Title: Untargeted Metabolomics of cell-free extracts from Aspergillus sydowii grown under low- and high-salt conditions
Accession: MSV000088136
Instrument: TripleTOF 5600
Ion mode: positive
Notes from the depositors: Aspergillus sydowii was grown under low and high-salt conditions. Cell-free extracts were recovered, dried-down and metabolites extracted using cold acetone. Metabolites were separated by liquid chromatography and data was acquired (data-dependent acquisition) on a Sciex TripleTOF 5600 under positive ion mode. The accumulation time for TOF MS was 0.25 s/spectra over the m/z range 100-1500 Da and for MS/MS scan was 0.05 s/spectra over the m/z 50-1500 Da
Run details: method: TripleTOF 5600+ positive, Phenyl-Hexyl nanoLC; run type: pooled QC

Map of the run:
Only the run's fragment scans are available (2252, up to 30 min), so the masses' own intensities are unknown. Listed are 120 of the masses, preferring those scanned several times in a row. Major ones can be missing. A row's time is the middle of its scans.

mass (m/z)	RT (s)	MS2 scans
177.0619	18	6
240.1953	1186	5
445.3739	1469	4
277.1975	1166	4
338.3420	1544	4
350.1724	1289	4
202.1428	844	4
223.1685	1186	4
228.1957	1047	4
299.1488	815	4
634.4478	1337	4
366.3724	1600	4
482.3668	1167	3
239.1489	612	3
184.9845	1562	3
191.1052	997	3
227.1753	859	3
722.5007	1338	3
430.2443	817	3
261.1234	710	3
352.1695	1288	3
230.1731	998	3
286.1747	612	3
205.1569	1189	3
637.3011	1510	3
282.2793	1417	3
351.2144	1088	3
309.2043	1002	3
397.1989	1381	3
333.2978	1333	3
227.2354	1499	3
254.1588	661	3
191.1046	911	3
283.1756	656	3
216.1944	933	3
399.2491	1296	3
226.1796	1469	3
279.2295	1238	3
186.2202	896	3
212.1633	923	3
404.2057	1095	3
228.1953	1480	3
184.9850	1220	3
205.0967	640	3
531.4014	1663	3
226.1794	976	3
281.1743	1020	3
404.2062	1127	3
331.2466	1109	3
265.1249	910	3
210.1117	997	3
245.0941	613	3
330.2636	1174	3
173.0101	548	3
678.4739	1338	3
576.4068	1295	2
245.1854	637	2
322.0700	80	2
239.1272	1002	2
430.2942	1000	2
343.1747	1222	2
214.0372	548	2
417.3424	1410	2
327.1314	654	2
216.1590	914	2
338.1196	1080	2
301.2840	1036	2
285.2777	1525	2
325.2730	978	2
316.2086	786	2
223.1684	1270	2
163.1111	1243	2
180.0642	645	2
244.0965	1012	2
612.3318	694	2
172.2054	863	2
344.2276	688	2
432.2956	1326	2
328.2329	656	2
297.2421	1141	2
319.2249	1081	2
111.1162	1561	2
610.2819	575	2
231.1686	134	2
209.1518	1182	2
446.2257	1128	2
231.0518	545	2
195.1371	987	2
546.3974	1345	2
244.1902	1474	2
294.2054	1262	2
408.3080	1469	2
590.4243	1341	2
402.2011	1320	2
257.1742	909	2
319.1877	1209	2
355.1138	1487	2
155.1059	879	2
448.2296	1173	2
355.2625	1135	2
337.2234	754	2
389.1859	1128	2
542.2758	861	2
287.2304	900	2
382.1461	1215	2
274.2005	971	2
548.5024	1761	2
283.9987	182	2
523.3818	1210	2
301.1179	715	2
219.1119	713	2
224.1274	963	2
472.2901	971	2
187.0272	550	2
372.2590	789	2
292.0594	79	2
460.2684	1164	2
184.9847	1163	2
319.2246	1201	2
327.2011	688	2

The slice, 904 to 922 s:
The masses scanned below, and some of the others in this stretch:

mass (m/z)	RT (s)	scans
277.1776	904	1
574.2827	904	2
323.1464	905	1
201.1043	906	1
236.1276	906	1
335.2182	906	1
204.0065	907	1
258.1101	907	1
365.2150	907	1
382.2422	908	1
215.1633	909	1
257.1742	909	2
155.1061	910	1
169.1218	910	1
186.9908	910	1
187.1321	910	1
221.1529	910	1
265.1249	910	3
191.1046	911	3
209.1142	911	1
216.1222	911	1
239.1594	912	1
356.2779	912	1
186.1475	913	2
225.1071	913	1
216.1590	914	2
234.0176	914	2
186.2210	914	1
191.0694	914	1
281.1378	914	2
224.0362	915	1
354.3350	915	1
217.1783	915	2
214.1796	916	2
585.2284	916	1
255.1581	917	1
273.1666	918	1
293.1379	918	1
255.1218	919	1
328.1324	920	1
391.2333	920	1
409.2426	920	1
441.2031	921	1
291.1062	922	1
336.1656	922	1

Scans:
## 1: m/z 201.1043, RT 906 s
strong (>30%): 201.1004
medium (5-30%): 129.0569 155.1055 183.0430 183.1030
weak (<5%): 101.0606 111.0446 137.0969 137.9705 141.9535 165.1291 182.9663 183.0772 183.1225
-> Precursor loses HCl to 165.1291. No confident formula. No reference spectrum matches.

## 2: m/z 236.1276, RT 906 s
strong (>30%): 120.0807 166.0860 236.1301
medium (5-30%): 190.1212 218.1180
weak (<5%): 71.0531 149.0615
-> Tentative composition C13H18NO3+. Class: Carboxylic acids and derivatives.
Candidates for C13H17NO3 [M+H]+, with the chance of each:
2-(2-methylpropanoylamino)-3-phenylpropanoic acid, CC(C)C(=O)NC(Cc1ccccc1)C(=O)O 0.29
Phe-C4:0, CCCC(=O)NC(Cc1ccccc1)C(=O)O 0.16
something else 0.55
Annotated peaks:
120.0807 C8H10N+
166.0860 C9H12NO2+ (loss of C4H6O)
190.1212 C12H16NO+ (loss of CH2O2)
218.1180 C13H16NO2+ (loss of H2O)
236.1301 C13H18NO3+ precursor

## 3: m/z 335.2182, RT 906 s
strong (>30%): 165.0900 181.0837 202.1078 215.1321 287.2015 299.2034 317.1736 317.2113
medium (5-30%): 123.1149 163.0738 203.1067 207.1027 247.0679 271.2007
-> The ion is C20H31O4+. A better scan would help confirm this.

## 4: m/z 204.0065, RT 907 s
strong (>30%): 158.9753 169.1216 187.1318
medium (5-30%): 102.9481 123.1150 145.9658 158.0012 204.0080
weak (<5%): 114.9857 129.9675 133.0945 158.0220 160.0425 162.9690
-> Likely inorganic or metal-containing ion. A better scan would help confirm this.

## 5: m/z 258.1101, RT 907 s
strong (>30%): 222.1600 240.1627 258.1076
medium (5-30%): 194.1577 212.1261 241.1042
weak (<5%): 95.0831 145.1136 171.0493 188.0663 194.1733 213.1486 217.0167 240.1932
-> Tentative composition C13H17NNaO3+. Another ion of the same compound would help confirm this.

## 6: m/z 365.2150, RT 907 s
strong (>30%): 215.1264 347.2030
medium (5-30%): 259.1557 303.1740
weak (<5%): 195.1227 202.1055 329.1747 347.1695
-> Ion C17H33O8+, likely [M+H]+ of C17H32O8; structure open.
Candidates for C17H32O8 [M+H]+, with the chance of each:
O=C(O)CCCCCCCC(=O)OCCOCCOCCOCCO (in silico) 0.20
bis[2-(2-hydroxyethoxy)ethyl] nonanedioate, O=C(CCCCCCCC(=O)OCCOCCO)OCCOCCO 0.03
something else 0.77
Annotated peaks:
215.1264 C11H19O4+
259.1557 C13H23O5+

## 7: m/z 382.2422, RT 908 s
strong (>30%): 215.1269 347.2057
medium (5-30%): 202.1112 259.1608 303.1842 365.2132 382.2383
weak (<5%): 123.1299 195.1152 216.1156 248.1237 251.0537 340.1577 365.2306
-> Elutes with scan 6, and the two masses fit one molecule, C17H32O8, as [M+H]+ there and [M+NH4]+ here. So this ion is probably C17H36NO8+.

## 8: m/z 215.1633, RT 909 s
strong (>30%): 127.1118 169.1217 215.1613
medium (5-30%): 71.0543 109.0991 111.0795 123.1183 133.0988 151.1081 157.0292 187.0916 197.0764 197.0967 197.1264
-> Tentative composition C12H23O3+.
Annotated peaks:
111.0795 C7H11O+
127.1118 C8H15O+ (loss of C4H8O2)
169.1217 C10H17O2+ (loss of C2H6O)

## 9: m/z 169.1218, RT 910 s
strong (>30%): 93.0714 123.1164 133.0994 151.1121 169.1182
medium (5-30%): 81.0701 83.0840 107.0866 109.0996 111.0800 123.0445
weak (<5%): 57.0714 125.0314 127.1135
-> Precursor loses H2O to 151.1121, CH2O2 to 123.1164. By mass alone: 107.0866 C8H11+, 81.0701 C6H9+. No confident formula. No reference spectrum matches.

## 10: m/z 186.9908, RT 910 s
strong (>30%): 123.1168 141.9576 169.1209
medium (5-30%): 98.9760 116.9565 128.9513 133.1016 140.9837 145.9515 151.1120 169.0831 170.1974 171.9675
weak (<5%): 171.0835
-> Likely inorganic or metal-containing ion. A better scan would help confirm this.

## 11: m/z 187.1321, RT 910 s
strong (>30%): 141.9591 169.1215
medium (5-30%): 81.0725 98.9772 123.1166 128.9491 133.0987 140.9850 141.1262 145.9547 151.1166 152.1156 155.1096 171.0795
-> Ion C10H19O3+, likely [M+H]+ of C10H18O3; structure open.
Candidates for C10H18O3 [M+H]+, with the chance of each:
10-oxocapric acid, O=CCCCCCCCCC(=O)O 0.26
9-oxo capric acid, CC(=O)CCCCCCCC(=O)O 0.09
4-Oxodecanoic acid, CCCCCCC(=O)CCC(=O)O 0.06
something else 0.59
Annotated peaks:
123.1166 C9H15+ (loss of CH2O2 + H2O)
141.1262 C9H17O+ (loss of CH2O2)
169.1215 C10H17O2+ (loss of H2O)

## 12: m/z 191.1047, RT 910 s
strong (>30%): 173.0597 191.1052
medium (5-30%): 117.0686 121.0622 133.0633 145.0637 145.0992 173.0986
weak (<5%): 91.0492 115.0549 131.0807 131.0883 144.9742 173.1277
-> Tentative composition C10H16NaO2+. Another ion of the same compound would help confirm this.

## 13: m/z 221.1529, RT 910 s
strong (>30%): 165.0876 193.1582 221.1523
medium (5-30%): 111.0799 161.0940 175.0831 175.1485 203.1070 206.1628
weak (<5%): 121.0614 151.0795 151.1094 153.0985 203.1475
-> The ion is C14H21O2+. A better scan would help confirm this.

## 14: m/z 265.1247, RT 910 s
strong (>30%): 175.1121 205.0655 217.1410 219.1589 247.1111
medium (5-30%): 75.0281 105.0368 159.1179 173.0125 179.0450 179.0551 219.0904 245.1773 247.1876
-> By mass alone: 159.1179 C12H15+. No confident formula. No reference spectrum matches.

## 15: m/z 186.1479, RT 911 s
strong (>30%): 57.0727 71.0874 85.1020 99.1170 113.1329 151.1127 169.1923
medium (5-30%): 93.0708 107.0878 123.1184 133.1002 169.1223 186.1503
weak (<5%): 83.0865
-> The ion is C10H20NO2+.
Annotated peaks:
83.0865 C6H11+
85.1020 C6H13+
93.0708 C7H9+
99.1170 C7H15+ (loss of C3H5NO2)
113.1329 C8H17+ (loss of C2H3NO2)
133.1002 C10H13+ (loss of 2 H2O + NH3)
151.1127 C10H15O+ (loss of H2O + NH3)
169.1223 C10H17O2+ (loss of NH3)
186.1503 C10H20NO2+ precursor

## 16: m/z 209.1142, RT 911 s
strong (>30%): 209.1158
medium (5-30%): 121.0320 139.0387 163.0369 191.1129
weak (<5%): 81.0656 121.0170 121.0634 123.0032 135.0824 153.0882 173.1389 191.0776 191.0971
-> Comes out with scan 11, and the two masses fit one molecule, C10H18O3, as [M+H]+ there and [M+Na]+ here. So this ion is probably C10H18NaO3+.

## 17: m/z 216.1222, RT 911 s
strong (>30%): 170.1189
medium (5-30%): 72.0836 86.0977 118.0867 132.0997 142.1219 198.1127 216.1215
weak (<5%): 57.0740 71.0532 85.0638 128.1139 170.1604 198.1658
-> Ion C10H18NO4+, likely [M+H]+ of C10H17NO4; structure open. Class: Carboxylic acids and derivatives.
Annotated peaks:
86.0977 C5H12N+
118.0867 C5H12NO2+ (loss of C5H6O2)
142.1219 C8H16NO+ (loss of C2H2O3)
170.1189 C9H16NO2+ (loss of CH2O2)
198.1127 C10H16NO3+ (loss of H2O)
216.1215 C10H18NO4+ precursor

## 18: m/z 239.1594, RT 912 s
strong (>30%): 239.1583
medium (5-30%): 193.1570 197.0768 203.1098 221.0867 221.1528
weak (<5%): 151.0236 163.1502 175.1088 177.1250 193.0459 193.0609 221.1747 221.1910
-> No confident formula. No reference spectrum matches.

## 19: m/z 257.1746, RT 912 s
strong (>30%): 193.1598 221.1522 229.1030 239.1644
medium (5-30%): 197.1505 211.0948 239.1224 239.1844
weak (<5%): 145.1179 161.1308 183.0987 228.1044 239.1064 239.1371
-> Ion C14H25O4+, likely [M+H]+ of C14H24O4; structure open.
Annotated peaks:
193.1598 C13H21O+ (loss of CH2O2 + H2O)
221.1522 C14H21O2+ (loss of 2 H2O)
239.1644 C14H23O3+ (loss of H2O)

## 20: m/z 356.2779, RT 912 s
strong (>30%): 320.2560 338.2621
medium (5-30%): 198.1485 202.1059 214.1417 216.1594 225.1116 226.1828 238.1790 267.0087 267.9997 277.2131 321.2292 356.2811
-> Tentative composition C20H38NO4+.
Annotated peaks:
198.1485 C11H20NO2+
202.1059 C9H16NO4+
216.1594 C11H22NO3+
238.1790 C14H24NO2+
320.2560 C20H34NO2+ (loss of 2 H2O)
356.2811 C20H38NO4+ precursor

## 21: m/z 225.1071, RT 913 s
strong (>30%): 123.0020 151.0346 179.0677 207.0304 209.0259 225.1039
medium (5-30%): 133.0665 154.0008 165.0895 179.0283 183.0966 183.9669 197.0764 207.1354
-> Precursor loses C2H4 to 197.0764, C2H2O to 183.0966. No confident formula. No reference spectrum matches.

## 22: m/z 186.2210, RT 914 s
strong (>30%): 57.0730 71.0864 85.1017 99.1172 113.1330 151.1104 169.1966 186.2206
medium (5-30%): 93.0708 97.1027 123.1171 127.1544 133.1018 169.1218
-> The ion is C12H28N+.
Annotated peaks:
71.0864 C5H11+
85.1017 C6H13+
99.1172 C7H15+ (loss of C5H13N)
113.1330 C8H17+ (loss of C4H11N)
169.1966 C12H25+ (loss of NH3)
186.2206 C12H28N+ precursor

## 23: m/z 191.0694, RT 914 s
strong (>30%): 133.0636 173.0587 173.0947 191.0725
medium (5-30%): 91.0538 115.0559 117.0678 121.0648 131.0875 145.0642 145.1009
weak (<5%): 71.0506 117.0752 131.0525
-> The ion is C11H11O3+.
Annotated peaks:
91.0538 C7H7+
121.0648 C8H9O+ (loss of C3H2O2)
133.0636 C9H9O+ (loss of C2H2O2)
145.0642 C10H9O+ (loss of CH2O2)
173.0587 C11H9O2+ (loss of H2O)
191.0725 C11H11O3+ precursor

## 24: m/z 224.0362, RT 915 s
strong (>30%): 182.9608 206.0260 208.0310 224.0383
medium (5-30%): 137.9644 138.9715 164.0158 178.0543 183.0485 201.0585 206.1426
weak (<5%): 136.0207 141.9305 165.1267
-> Ion C10H10NO3S+, likely [M+H]+ of C10H9NO3S; structure open.
Candidates for C10H9NO3S [M+H]+, with the chance of each:
O=C(O)CCn1c(=O)sc2ccccc21 0.45
2-(3-oxo-4H-1,4-benzothiazin-2-yl)acetic acid, O=C(O)CC1Sc2ccccc2NC1=O 0.17
3-(2-Thioxo-benzooxazol-3-yl)-propionic acid, O=C(O)CCn1c(=S)oc2ccccc21 0.05
3-(3-oxo-2,1-benzothiazol-1-yl)propanoic acid, O=C(O)CCn1sc(=O)c2ccccc21 0.03
something else 0.30
Annotated peaks:
136.0207 C7H6NS+ (loss of C3H4O3)
164.0158 C8H6NOS+ (loss of C2H4O2)
206.0260 C10H8NO2S+ (loss of H2O)
224.0383 C10H10NO3S+ precursor

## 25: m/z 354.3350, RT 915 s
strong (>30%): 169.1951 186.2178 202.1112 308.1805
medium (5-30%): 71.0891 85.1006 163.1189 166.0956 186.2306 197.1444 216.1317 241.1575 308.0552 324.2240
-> Tentative composition C22H44NO2+. Some main peaks are unassigned, so the spectrum may be mixed.

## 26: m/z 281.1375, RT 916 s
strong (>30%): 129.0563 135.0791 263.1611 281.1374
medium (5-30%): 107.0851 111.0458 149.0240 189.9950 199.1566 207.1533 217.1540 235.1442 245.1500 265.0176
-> Ion C15H21O5+, likely [M+H]+ of C15H20O5; structure open.

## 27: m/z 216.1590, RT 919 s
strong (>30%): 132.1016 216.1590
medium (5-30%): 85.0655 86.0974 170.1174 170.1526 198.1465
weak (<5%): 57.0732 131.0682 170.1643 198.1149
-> Ion C11H22NO3+, likely [M+H]+ of C11H21NO3; structure open. Class: Carboxylic acids and derivatives.
Candidates for C11H21NO3 [M+H]+, with the chance of each:
4-methyl-2-(3-methylbutanoylamino)pentanoic acid, CC(C)CC(=O)NC(CC(C)C)C(=O)O (in silico) 0.05
4-methyl-2-(2-methylbutanoylamino)pentanoic acid, CCC(C)C(=O)NC(CC(C)C)C(=O)O 0.05
something else 0.90
Annotated peaks:
85.0655 C5H9O+
86.0974 C5H12N+
132.1016 C6H14NO2+ (loss of C5H8O)
170.1174 C9H16NO2+ (loss of C2H6O)
170.1526 C10H20NO+ (loss of CH2O2)
216.1590 C11H22NO3+ precursor

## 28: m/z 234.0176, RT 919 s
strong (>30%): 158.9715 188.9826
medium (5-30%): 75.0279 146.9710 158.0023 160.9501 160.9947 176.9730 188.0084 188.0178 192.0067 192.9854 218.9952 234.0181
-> Likely inorganic or metal-containing ion.

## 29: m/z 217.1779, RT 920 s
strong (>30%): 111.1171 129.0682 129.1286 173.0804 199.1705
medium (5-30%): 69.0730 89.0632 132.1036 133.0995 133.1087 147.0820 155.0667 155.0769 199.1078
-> The ion is C12H25O3+. A better scan would help confirm this.

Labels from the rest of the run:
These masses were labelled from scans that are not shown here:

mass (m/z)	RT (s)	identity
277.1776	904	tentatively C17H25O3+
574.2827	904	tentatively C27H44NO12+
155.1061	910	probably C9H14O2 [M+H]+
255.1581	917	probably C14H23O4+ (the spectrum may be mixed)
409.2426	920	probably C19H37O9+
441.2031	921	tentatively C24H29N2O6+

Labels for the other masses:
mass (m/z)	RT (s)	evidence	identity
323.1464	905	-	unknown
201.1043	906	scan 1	unknown
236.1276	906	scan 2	tentatively C13H18NO3+
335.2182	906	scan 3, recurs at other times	probably C20H31O4+ (perhaps background, or a peak's tail)
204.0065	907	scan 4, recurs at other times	probably an inorganic or metal-containing ion (perhaps background, or a peak's tail)
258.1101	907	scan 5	tentatively C13H17NNaO3+
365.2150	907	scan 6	probably C17H32O8 [M+H]+
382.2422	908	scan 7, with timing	probably [M+NH4]+ of the molecule that gives 365.2150 (C17H32O8)
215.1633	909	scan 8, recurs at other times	tentatively C12H23O3+ (perhaps background, or a peak's tail)
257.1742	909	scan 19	probably C14H24O4 [M+H]+
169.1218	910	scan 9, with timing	probably [M+H-H2O]+ of the molecule that gives 187.1321 (C10H18O3)
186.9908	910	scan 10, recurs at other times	probably an inorganic or metal-containing ion (perhaps background, or a peak's tail)
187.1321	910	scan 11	probably C10H18O3 [M+H]+
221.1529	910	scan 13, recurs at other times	probably C14H21O2+ (perhaps background, or a peak's tail)
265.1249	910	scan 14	unknown
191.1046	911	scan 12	tentatively C10H16NaO2+
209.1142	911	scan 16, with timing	probably [M+Na]+ of the molecule that gives 187.1321 (C10H18O3)
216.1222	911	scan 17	probably C10H17NO4 [M+H]+
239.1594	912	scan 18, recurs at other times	unknown (perhaps background, or a peak's tail)
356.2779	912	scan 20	tentatively C20H38NO4+
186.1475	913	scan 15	C10H20NO2+
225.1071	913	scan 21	unknown
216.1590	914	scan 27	probably C11H21NO3 [M+H]+
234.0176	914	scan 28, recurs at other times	probably an inorganic or metal-containing ion (perhaps background, or a peak's tail)
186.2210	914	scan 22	C12H28N+
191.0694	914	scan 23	C11H11O3+
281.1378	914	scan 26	probably C15H20O5 [M+H]+
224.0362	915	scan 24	probably C10H9NO3S [M+H]+
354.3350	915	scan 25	tentatively C22H44NO2+ (the spectrum may be mixed)
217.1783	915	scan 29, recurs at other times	probably C12H25O3+ (perhaps background, or a peak's tail)
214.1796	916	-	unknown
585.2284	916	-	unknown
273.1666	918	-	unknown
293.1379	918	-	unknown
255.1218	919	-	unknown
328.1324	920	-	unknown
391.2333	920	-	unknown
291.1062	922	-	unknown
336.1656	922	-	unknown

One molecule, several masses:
- At 907 s, 2 masses probably come from one molecule, C17H32O8: 365.2150 [M+H]+ and 382.2422 [M+NH4]+.
- At 910 s, 3 masses probably come from one molecule, C10H18O3: 187.1321 [M+H]+, 209.1142 [M+Na]+ and 169.1218 [M+H-H2O]+.